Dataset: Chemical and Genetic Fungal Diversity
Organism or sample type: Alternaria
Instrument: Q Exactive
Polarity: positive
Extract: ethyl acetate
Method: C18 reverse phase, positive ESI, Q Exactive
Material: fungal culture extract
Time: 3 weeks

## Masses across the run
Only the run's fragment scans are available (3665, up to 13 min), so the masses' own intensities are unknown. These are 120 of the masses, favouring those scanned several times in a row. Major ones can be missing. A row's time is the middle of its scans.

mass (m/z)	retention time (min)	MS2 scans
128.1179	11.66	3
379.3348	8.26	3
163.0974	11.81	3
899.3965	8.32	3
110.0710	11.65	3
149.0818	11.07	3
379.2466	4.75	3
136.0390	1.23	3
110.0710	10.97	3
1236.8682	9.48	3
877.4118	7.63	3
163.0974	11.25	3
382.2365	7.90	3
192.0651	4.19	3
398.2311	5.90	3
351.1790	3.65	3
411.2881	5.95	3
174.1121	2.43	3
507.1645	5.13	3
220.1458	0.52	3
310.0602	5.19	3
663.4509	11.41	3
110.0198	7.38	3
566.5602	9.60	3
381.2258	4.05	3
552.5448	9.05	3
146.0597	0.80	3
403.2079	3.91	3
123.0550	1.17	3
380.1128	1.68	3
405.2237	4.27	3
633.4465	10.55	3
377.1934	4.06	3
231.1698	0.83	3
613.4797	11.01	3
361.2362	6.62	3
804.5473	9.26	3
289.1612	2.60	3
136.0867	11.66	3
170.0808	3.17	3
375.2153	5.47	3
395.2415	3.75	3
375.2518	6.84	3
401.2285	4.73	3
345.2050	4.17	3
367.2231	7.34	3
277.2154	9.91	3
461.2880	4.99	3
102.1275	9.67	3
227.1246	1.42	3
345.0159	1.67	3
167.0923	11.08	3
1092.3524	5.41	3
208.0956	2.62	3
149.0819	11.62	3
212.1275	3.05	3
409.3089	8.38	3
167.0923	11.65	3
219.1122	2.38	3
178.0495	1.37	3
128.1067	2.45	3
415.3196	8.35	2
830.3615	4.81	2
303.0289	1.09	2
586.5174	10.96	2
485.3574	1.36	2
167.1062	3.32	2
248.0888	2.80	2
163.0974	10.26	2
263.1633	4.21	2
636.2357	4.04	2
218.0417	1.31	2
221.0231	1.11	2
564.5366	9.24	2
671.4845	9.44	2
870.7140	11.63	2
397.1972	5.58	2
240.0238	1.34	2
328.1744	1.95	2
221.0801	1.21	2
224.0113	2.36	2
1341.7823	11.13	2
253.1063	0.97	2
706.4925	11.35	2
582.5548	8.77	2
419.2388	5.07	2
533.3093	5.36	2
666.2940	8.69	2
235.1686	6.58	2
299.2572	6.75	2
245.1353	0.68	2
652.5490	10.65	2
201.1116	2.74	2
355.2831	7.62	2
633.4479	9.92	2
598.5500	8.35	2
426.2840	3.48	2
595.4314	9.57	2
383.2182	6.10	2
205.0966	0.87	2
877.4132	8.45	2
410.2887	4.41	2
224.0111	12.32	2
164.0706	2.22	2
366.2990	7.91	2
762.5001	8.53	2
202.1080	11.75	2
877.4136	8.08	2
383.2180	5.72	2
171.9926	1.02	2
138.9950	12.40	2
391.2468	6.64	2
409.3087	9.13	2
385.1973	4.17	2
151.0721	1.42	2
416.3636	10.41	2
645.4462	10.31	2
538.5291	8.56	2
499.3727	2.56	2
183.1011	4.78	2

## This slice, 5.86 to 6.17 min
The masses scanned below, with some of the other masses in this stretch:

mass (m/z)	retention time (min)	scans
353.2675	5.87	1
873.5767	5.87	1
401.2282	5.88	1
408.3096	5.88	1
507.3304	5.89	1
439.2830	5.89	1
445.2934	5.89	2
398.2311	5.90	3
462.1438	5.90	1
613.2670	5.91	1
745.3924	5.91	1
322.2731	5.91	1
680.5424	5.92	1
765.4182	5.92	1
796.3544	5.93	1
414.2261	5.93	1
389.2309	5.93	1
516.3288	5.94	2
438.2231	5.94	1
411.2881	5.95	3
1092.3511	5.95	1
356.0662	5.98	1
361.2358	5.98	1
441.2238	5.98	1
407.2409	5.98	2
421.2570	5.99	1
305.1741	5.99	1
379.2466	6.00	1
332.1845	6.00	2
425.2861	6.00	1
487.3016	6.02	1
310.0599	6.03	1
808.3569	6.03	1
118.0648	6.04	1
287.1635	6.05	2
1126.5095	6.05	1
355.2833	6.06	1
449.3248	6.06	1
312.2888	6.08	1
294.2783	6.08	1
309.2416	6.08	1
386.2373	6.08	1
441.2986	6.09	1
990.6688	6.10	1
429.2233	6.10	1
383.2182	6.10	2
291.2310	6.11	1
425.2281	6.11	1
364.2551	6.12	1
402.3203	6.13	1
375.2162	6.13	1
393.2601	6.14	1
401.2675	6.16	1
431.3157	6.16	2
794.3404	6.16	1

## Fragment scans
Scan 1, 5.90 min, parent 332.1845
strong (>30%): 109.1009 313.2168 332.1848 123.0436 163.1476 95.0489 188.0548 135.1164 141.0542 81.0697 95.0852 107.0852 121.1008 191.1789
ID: Ion formula C19H26NO4+; adduct and structure open.
Peak formulas, by exact mass: m/z 81.0697 C6H9+; m/z 95.0489 C6H7O+; m/z 95.0852 C7H11+; m/z 107.0852 C8H11+; m/z 109.1009 C8H13+; m/z 123.0436 C7H7O2+; m/z 135.1164 C10H15+; m/z 141.0542 C7H9O3+; m/z 163.1476 C12H19+; m/z 191.1789 C14H23+; m/z 332.1848 precursor

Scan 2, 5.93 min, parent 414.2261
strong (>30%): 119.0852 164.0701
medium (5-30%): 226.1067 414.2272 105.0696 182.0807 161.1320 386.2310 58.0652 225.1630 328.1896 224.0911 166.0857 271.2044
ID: Ion formula C24H32NO5+; adduct and structure open.
Peak formulas, by exact mass: m/z 58.0652 C3H8N+; m/z 105.0696 C8H9+; m/z 119.0852 C9H11+; m/z 161.1320 C12H17+; m/z 164.0701 C9H10NO2+; m/z 166.0857 C9H12NO2+; m/z 182.0807 C9H12NO3+; m/z 224.0911 C11H14NO4+; m/z 225.1630 C17H21+; m/z 226.1067 C11H16NO4+; m/z 271.2044 C19H27O+; m/z 328.1896 C20H26NO3+; m/z 386.2310 C23H32NO4+; m/z 414.2272 precursor

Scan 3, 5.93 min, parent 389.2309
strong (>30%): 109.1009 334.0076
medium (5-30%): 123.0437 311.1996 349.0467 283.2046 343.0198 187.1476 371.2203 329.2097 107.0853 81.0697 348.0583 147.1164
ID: Losses from the precursor: H2O to 371.2203, C2H4O2 to 329.2097. Low-mass fragments fit 147.1164 C11H15+, 123.0437 C7H7O2+, 109.1009 C8H13+, 107.0853 C8H11+, 81.0697 C6H9+. Formula: undetermined. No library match.

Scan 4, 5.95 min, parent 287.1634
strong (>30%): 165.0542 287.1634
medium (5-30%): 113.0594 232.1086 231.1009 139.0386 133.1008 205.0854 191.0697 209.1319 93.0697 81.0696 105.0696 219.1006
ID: Ion formula C18H23O3+; adduct and structure open.
Peak formulas, by exact mass: m/z 81.0696 C6H9+; m/z 93.0697 C7H9+; m/z 105.0696 C8H9+; m/z 113.0594 C6H9O2+; m/z 133.1008 C10H13+; m/z 139.0386 C7H7O3+; m/z 165.0542 C9H9O3+; m/z 191.0697 C11H11O3+; m/z 205.0854 C12H13O3+; m/z 209.1319 C16H17+; m/z 219.1006 C13H15O3+; m/z 231.1009 C14H15O3+; m/z 232.1086 C14H16O3+•; m/z 287.1634 precursor

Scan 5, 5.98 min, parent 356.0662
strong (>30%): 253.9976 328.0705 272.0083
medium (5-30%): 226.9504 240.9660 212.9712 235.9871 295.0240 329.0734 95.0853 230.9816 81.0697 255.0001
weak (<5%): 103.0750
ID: Losses from the precursor: CO to 328.0705. Low-mass fragments fit 95.0853 C7H11+, 81.0697 C6H9+. Formula: undetermined. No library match.

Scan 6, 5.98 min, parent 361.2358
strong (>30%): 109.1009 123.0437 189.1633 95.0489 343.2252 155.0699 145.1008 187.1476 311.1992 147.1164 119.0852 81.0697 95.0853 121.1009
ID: Ion formula C22H33O4+; adduct and structure open. Likely class: Prenol lipids.
Peak formulas, by exact mass: m/z 81.0697 C6H9+; m/z 95.0489 C6H7O+; m/z 95.0853 C7H11+; m/z 109.1009 C8H13+; m/z 119.0852 C9H11+; m/z 123.0437 C7H7O2+; m/z 145.1008 C11H13+; m/z 147.1164 C11H15+; m/z 155.0699 C8H11O3+; m/z 187.1476 C14H19+; m/z 189.1633 C14H21+; m/z 311.1992 C21H27O2+; m/z 343.2252 C22H31O3+

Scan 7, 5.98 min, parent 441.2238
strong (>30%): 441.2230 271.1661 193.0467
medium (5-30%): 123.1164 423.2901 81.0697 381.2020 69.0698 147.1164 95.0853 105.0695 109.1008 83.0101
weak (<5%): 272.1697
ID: Likely formula C24H34O6 ([M+Na]+, ion C24H34NaO6+).
Peak formulas, by exact mass: m/z 69.0698 C5H9+; m/z 81.0697 C6H9+; m/z 83.0101 C2H4NaO2+; m/z 95.0853 C7H11+; m/z 105.0695 C8H9+; m/z 109.1008 C8H13+; m/z 123.1164 C9H15+; m/z 147.1164 C11H15+; m/z 193.0467 C8H10NaO4+; m/z 271.1661 C16H24NaO2+; m/z 381.2020 C22H30NaO4+; m/z 441.2230 precursor

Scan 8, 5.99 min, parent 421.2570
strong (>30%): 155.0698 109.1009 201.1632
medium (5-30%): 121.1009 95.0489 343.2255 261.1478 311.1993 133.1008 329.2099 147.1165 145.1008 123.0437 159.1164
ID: Formula only (level 4): ion C24H37O6+; adduct uncertain.
Peak formulas, by exact mass: m/z 95.0489 C6H7O+; m/z 109.1009 C8H13+; m/z 123.0437 C7H7O2+; m/z 133.1008 C10H13+; m/z 145.1008 C11H13+; m/z 147.1165 C11H15+; m/z 155.0698 C8H11O3+; m/z 159.1164 C12H15+; m/z 201.1632 C15H21+; m/z 261.1478 C16H21O3+; m/z 311.1993 C21H27O2+; m/z 329.2099 C21H29O3+; m/z 343.2255 C22H31O3+

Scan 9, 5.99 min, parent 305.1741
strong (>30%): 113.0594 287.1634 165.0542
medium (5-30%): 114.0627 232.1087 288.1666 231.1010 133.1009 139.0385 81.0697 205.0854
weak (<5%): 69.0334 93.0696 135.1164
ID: Ion formula C18H25O4+; adduct and structure open.
Peak formulas, by exact mass: m/z 69.0334 C4H5O+; m/z 81.0697 C6H9+; m/z 93.0696 C7H9+; m/z 113.0594 C6H9O2+; m/z 133.1009 C10H13+; m/z 135.1164 C10H15+; m/z 139.0385 C7H7O3+; m/z 165.0542 C9H9O3+; m/z 205.0854 C12H13O3+; m/z 231.1010 C14H15O3+; m/z 287.1634 C18H23O3+

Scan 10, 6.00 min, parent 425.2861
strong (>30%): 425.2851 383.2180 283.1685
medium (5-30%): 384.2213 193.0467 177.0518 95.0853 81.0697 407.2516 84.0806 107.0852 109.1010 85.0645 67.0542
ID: Low-mass fragments fit 109.1010 C8H13+, 107.0852 C8H11+, 95.0853 C7H11+, 85.0645 C5H9O+, 84.0806 C5H10N+, 81.0697 C6H9+, 67.0542 C5H7+. Formula: undetermined. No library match.

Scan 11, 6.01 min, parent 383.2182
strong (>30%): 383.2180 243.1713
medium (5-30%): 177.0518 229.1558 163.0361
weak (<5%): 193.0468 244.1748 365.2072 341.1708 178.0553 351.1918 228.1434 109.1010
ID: Likely formula C22H32O4 ([M+Na]+, ion C22H32NaO4+).
Peak formulas, by exact mass: m/z 163.0361 C7H8NaO3+; m/z 177.0518 C8H10NaO3+; m/z 193.0468 C8H10NaO4+; m/z 229.1558 C14H22NaO+; m/z 243.1713 C15H24NaO+; m/z 383.2180 precursor
Structure candidates for C22H32O4 [M+Na]+, most likely first: BCA 5, COC1CCC(=O)C(CC2C(C(C)=CCC=C(C)C)=CCC2(C)O)=C1O 8%; Tricycloalternarene 10b, COC1CCC2=C(CC3C(C(C)CCC=C(C)CO)=CCC3(C)O2)C1=O 6%; other 86%

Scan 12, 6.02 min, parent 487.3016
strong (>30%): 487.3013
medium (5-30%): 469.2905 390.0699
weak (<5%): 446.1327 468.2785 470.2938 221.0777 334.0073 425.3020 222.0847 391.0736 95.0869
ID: Likely formula C27H44O6 ([M+Na]+, ion C27H44NaO6+).

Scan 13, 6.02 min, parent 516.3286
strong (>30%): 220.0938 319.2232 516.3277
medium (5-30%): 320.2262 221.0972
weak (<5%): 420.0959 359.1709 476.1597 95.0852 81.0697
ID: Likely formula C28H47NO6 ([M+Na]+, ion C28H47NNaO6+).
Peak formulas, by exact mass: m/z 220.0938 C10H15NNaO3+; m/z 319.2232 C18H32NaO3+; m/z 516.3277 precursor

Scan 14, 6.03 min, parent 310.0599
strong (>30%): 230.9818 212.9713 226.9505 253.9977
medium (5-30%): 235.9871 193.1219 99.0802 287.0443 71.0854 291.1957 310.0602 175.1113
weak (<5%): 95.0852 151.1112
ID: Reads as inorganic or metal-containing ion.

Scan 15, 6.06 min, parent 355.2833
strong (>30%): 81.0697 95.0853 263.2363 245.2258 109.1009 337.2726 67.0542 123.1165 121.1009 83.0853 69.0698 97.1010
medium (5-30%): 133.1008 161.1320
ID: Ion formula C21H39O4+; adduct and structure open.
Peak formulas, by exact mass: m/z 67.0542 C5H7+; m/z 69.0698 C5H9+; m/z 81.0697 C6H9+; m/z 83.0853 C6H11+; m/z 95.0853 C7H11+; m/z 97.1010 C7H13+; m/z 109.1009 C8H13+; m/z 123.1165 C9H15+; m/z 133.1008 C10H13+; m/z 161.1320 C12H17+; m/z 245.2258 C18H29+; m/z 263.2363 C18H31O+; m/z 337.2726 C21H37O3+

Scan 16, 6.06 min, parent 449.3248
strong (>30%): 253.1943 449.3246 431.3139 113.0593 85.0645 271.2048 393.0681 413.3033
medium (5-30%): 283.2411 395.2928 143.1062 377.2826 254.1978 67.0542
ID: Best ion formula, uncertain: C27H45O5+.
Peak formulas, by exact mass: m/z 67.0542 C5H7+; m/z 85.0645 C5H9O+; m/z 113.0593 C6H9O2+; m/z 143.1062 C8H15O2+; m/z 271.2048 C19H27O+; m/z 283.2411 C21H31+; m/z 377.2826 C27H37O+; m/z 395.2928 C27H39O2+; m/z 413.3033 C27H41O3+; m/z 431.3139 C27H43O4+; m/z 449.3246 precursor

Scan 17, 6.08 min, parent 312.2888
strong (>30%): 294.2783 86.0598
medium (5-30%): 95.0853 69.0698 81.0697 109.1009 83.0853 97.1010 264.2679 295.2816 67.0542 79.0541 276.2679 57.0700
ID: Ion formula C19H38NO2+; adduct and structure open.
Peak formulas, by exact mass: m/z 57.0700 C4H9+; m/z 67.0542 C5H7+; m/z 69.0698 C5H9+; m/z 79.0541 C6H7+; m/z 81.0697 C6H9+; m/z 83.0853 C6H11+; m/z 86.0598 C4H8NO+; m/z 95.0853 C7H11+; m/z 97.1010 C7H13+; m/z 109.1009 C8H13+; m/z 264.2679 C18H34N+; m/z 276.2679 C19H34N+; m/z 294.2783 C19H36NO+

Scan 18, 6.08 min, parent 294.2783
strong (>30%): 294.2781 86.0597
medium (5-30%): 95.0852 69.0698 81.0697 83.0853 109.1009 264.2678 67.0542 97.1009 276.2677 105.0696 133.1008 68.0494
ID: Ion formula C19H36NO+; adduct and structure open.
Peak formulas, by exact mass: m/z 67.0542 C5H7+; m/z 68.0494 C4H6N+; m/z 69.0698 C5H9+; m/z 81.0697 C6H9+; m/z 83.0853 C6H11+; m/z 86.0597 C4H8NO+; m/z 95.0852 C7H11+; m/z 97.1009 C7H13+; m/z 105.0696 C8H9+; m/z 109.1009 C8H13+; m/z 133.1008 C10H13+; m/z 264.2678 C18H34N+; m/z 276.2677 C19H34N+; m/z 294.2781 precursor

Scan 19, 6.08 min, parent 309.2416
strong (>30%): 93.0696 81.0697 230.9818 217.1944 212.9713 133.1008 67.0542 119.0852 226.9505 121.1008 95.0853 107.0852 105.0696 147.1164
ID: Ion formula C19H33O3+; adduct and structure open.
Peak formulas, by exact mass: m/z 67.0542 C5H7+; m/z 81.0697 C6H9+; m/z 93.0696 C7H9+; m/z 95.0853 C7H11+; m/z 105.0696 C8H9+; m/z 107.0852 C8H11+; m/z 119.0852 C9H11+; m/z 133.1008 C10H13+; m/z 147.1164 C11H15+; m/z 217.1944 C16H25+

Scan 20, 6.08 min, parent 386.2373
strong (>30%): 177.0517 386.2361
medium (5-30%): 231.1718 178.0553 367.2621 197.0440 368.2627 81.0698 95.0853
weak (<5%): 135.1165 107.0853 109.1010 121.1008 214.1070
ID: Low-mass fragments fit 95.0853 C7H11+, 81.0698 C6H9+. Formula: undetermined. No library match.

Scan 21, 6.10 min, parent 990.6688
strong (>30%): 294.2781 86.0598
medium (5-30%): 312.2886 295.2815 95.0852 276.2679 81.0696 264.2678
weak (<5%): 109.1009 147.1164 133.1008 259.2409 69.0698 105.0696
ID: Low-mass fragments fit 95.0852 C7H11+, 86.0598 C4H8NO+, 81.0696 C6H9+. Formula: undetermined. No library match.

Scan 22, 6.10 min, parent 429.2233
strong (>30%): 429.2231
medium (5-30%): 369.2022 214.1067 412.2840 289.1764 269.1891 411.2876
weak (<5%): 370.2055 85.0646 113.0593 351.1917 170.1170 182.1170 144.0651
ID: Likely formula C23H34O6 ([M+Na]+, ion C23H34NaO6+). Likely class: Prenol lipids.
Peak formulas, by exact mass: m/z 85.0646 C5H9O+; m/z 113.0593 C6H9O2+; m/z 269.1891 C19H25O+; m/z 289.1764 C16H26NaO3+; m/z 351.1917 C21H28NaO3+; m/z 369.2022 C21H30NaO4+; m/z 429.2231 precursor

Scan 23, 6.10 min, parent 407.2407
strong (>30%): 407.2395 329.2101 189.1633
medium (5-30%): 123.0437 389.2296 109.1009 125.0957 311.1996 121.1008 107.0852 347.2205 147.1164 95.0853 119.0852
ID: Likely formula C23H34O6 ([M+H]+, ion C23H35O6+).
Peak formulas, by exact mass: m/z 95.0853 C7H11+; m/z 107.0852 C8H11+; m/z 109.1009 C8H13+; m/z 119.0852 C9H11+; m/z 123.0437 C7H7O2+; m/z 125.0957 C8H13O+; m/z 147.1164 C11H15+; m/z 189.1633 C14H21+; m/z 311.1996 C21H27O2+; m/z 329.2101 C21H29O3+; m/z 347.2205 C21H31O4+; m/z 407.2395 precursor

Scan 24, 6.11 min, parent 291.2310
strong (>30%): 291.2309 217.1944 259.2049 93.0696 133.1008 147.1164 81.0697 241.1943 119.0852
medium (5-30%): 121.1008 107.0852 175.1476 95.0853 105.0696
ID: Ion formula C19H31O2+; adduct and structure open.
Peak formulas, by exact mass: m/z 81.0697 C6H9+; m/z 93.0696 C7H9+; m/z 95.0853 C7H11+; m/z 105.0696 C8H9+; m/z 107.0852 C8H11+; m/z 119.0852 C9H11+; m/z 133.1008 C10H13+; m/z 147.1164 C11H15+; m/z 175.1476 C13H19+; m/z 217.1944 C16H25+; m/z 241.1943 C18H25+; m/z 259.2049 C18H27O+; m/z 291.2309 precursor

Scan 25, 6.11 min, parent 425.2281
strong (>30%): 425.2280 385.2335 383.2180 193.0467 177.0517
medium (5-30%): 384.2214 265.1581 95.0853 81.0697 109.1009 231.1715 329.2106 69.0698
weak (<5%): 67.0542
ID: Best ion formula, uncertain: C24H34NaO5+.
Peak formulas, by exact mass: m/z 67.0542 C5H7+; m/z 69.0698 C5H9+; m/z 81.0697 C6H9+; m/z 95.0853 C7H11+; m/z 109.1009 C8H13+; m/z 177.0517 C8H10NaO3+; m/z 193.0467 C8H10NaO4+; m/z 231.1715 C14H24NaO+; m/z 265.1581 C19H21O+; m/z 329.2106 C21H29O3+; m/z 383.2180 C22H32NaO4+; m/z 425.2280 precursor

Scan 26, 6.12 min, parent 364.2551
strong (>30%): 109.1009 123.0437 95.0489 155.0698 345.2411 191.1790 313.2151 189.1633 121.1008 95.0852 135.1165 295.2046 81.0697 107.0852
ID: Likely formula C22H34O4 ([M+H]+, ion C22H35O4+). Likely class: Prenol lipids. What was isolated is the M+1 isotope of that ion.

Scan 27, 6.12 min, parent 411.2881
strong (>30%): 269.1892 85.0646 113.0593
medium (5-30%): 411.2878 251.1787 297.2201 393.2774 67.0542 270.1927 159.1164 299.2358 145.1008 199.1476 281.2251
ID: Ion formula C27H39O3+; adduct and structure open. Likely class: Steroids and steroid derivatives.
Peak formulas, by exact mass: m/z 67.0542 C5H7+; m/z 85.0646 C5H9O+; m/z 113.0593 C6H9O2+; m/z 145.1008 C11H13+; m/z 159.1164 C12H15+; m/z 199.1476 C15H19+; m/z 251.1787 C19H23+; m/z 269.1892 C19H25O+; m/z 281.2251 C21H29+; m/z 297.2201 C21H29O+; m/z 299.2358 C21H31O+; m/z 393.2774 C27H37O2+; m/z 411.2878 precursor

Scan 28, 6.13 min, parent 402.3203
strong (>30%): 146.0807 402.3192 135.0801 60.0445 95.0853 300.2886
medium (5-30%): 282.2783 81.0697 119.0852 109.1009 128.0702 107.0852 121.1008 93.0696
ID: Ion formula C22H44NO5+; adduct and structure open.
Peak formulas, by exact mass: m/z 60.0445 C2H6NO+; m/z 81.0697 C6H9+; m/z 93.0696 C7H9+; m/z 95.0853 C7H11+; m/z 107.0852 C8H11+; m/z 109.1009 C8H13+; m/z 119.0852 C9H11+; m/z 128.0702 C6H10NO2+; m/z 135.0801 C9H11O+; m/z 146.0807 C6H12NO3+; m/z 282.2783 C18H36NO+; m/z 300.2886 C18H38NO2+; m/z 402.3192 precursor

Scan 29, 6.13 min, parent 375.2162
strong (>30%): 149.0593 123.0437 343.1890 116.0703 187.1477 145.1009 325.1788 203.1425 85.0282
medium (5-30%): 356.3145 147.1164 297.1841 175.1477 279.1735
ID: Losses from the precursor: CH4O to 343.1890. Low-mass fragments fit 147.1164 C11H15+, 145.1009 C11H13+, 123.0437 C7H7O2+, 116.0703 C5H10NO2+, 85.0282 C4H5O2+. Formula: undetermined. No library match.

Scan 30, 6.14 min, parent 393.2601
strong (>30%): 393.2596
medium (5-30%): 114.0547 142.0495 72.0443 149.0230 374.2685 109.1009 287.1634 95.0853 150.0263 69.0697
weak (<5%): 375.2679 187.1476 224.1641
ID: Best ion formula, uncertain: C21H38NaO5+. This scan alone may not settle the call.

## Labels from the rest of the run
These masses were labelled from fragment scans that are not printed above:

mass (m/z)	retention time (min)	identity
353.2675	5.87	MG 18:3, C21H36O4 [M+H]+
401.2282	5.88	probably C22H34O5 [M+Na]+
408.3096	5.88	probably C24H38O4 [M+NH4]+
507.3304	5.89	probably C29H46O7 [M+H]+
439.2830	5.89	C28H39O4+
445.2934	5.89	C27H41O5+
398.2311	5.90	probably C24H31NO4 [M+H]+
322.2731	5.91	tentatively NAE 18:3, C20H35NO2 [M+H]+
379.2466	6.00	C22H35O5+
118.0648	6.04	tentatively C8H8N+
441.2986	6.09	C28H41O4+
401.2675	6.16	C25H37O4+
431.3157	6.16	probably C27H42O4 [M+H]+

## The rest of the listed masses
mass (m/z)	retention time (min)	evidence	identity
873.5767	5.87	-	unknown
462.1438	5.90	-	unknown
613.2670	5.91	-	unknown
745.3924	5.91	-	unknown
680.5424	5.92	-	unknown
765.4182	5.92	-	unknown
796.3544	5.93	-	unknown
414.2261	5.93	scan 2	C24H32NO5+
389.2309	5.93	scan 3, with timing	probably [M+H-H2O]+ of the molecule that gives 407.2409 (C23H34O6)
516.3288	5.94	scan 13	probably C28H47NO6 [M+Na]+
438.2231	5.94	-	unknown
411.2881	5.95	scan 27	C27H39O3+
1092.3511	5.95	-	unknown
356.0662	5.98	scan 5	unknown
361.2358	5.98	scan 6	C22H33O4+
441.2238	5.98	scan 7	probably C24H34O6 [M+Na]+
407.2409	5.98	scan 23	probably C23H34O6 [M+H]+
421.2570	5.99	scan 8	C24H37O6+
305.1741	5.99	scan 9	C18H25O4+
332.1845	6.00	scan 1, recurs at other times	C19H26NO4+ (perhaps background, or a peak's tail)
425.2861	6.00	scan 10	unknown
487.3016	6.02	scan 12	probably C27H44O6 [M+Na]+
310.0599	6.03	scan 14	probably an inorganic or metal-containing ion
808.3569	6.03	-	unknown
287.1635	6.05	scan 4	C18H23O3+
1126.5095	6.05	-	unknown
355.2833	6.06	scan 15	C21H39O4+
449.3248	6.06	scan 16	tentatively C27H45O5+
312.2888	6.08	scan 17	C19H38NO2+
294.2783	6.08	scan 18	C19H36NO+
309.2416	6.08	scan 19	C19H33O3+
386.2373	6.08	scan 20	unknown
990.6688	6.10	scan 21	unknown
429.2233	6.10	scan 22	probably C23H34O6 [M+Na]+
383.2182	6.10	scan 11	probably C22H32O4 [M+Na]+
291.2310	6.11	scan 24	C19H31O2+
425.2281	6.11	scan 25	tentatively C24H34NaO5+
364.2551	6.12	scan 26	perhaps an isotope peak of C22H35O4+
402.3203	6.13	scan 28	C22H44NO5+
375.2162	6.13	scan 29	unknown
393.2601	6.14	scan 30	tentatively C21H38NaO5+
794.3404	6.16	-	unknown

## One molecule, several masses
- At 5.98 min, 2 masses probably come from one molecule, C23H34O6: 407.2409 [M+H]+ and 389.2309 [M+H-H2O]+.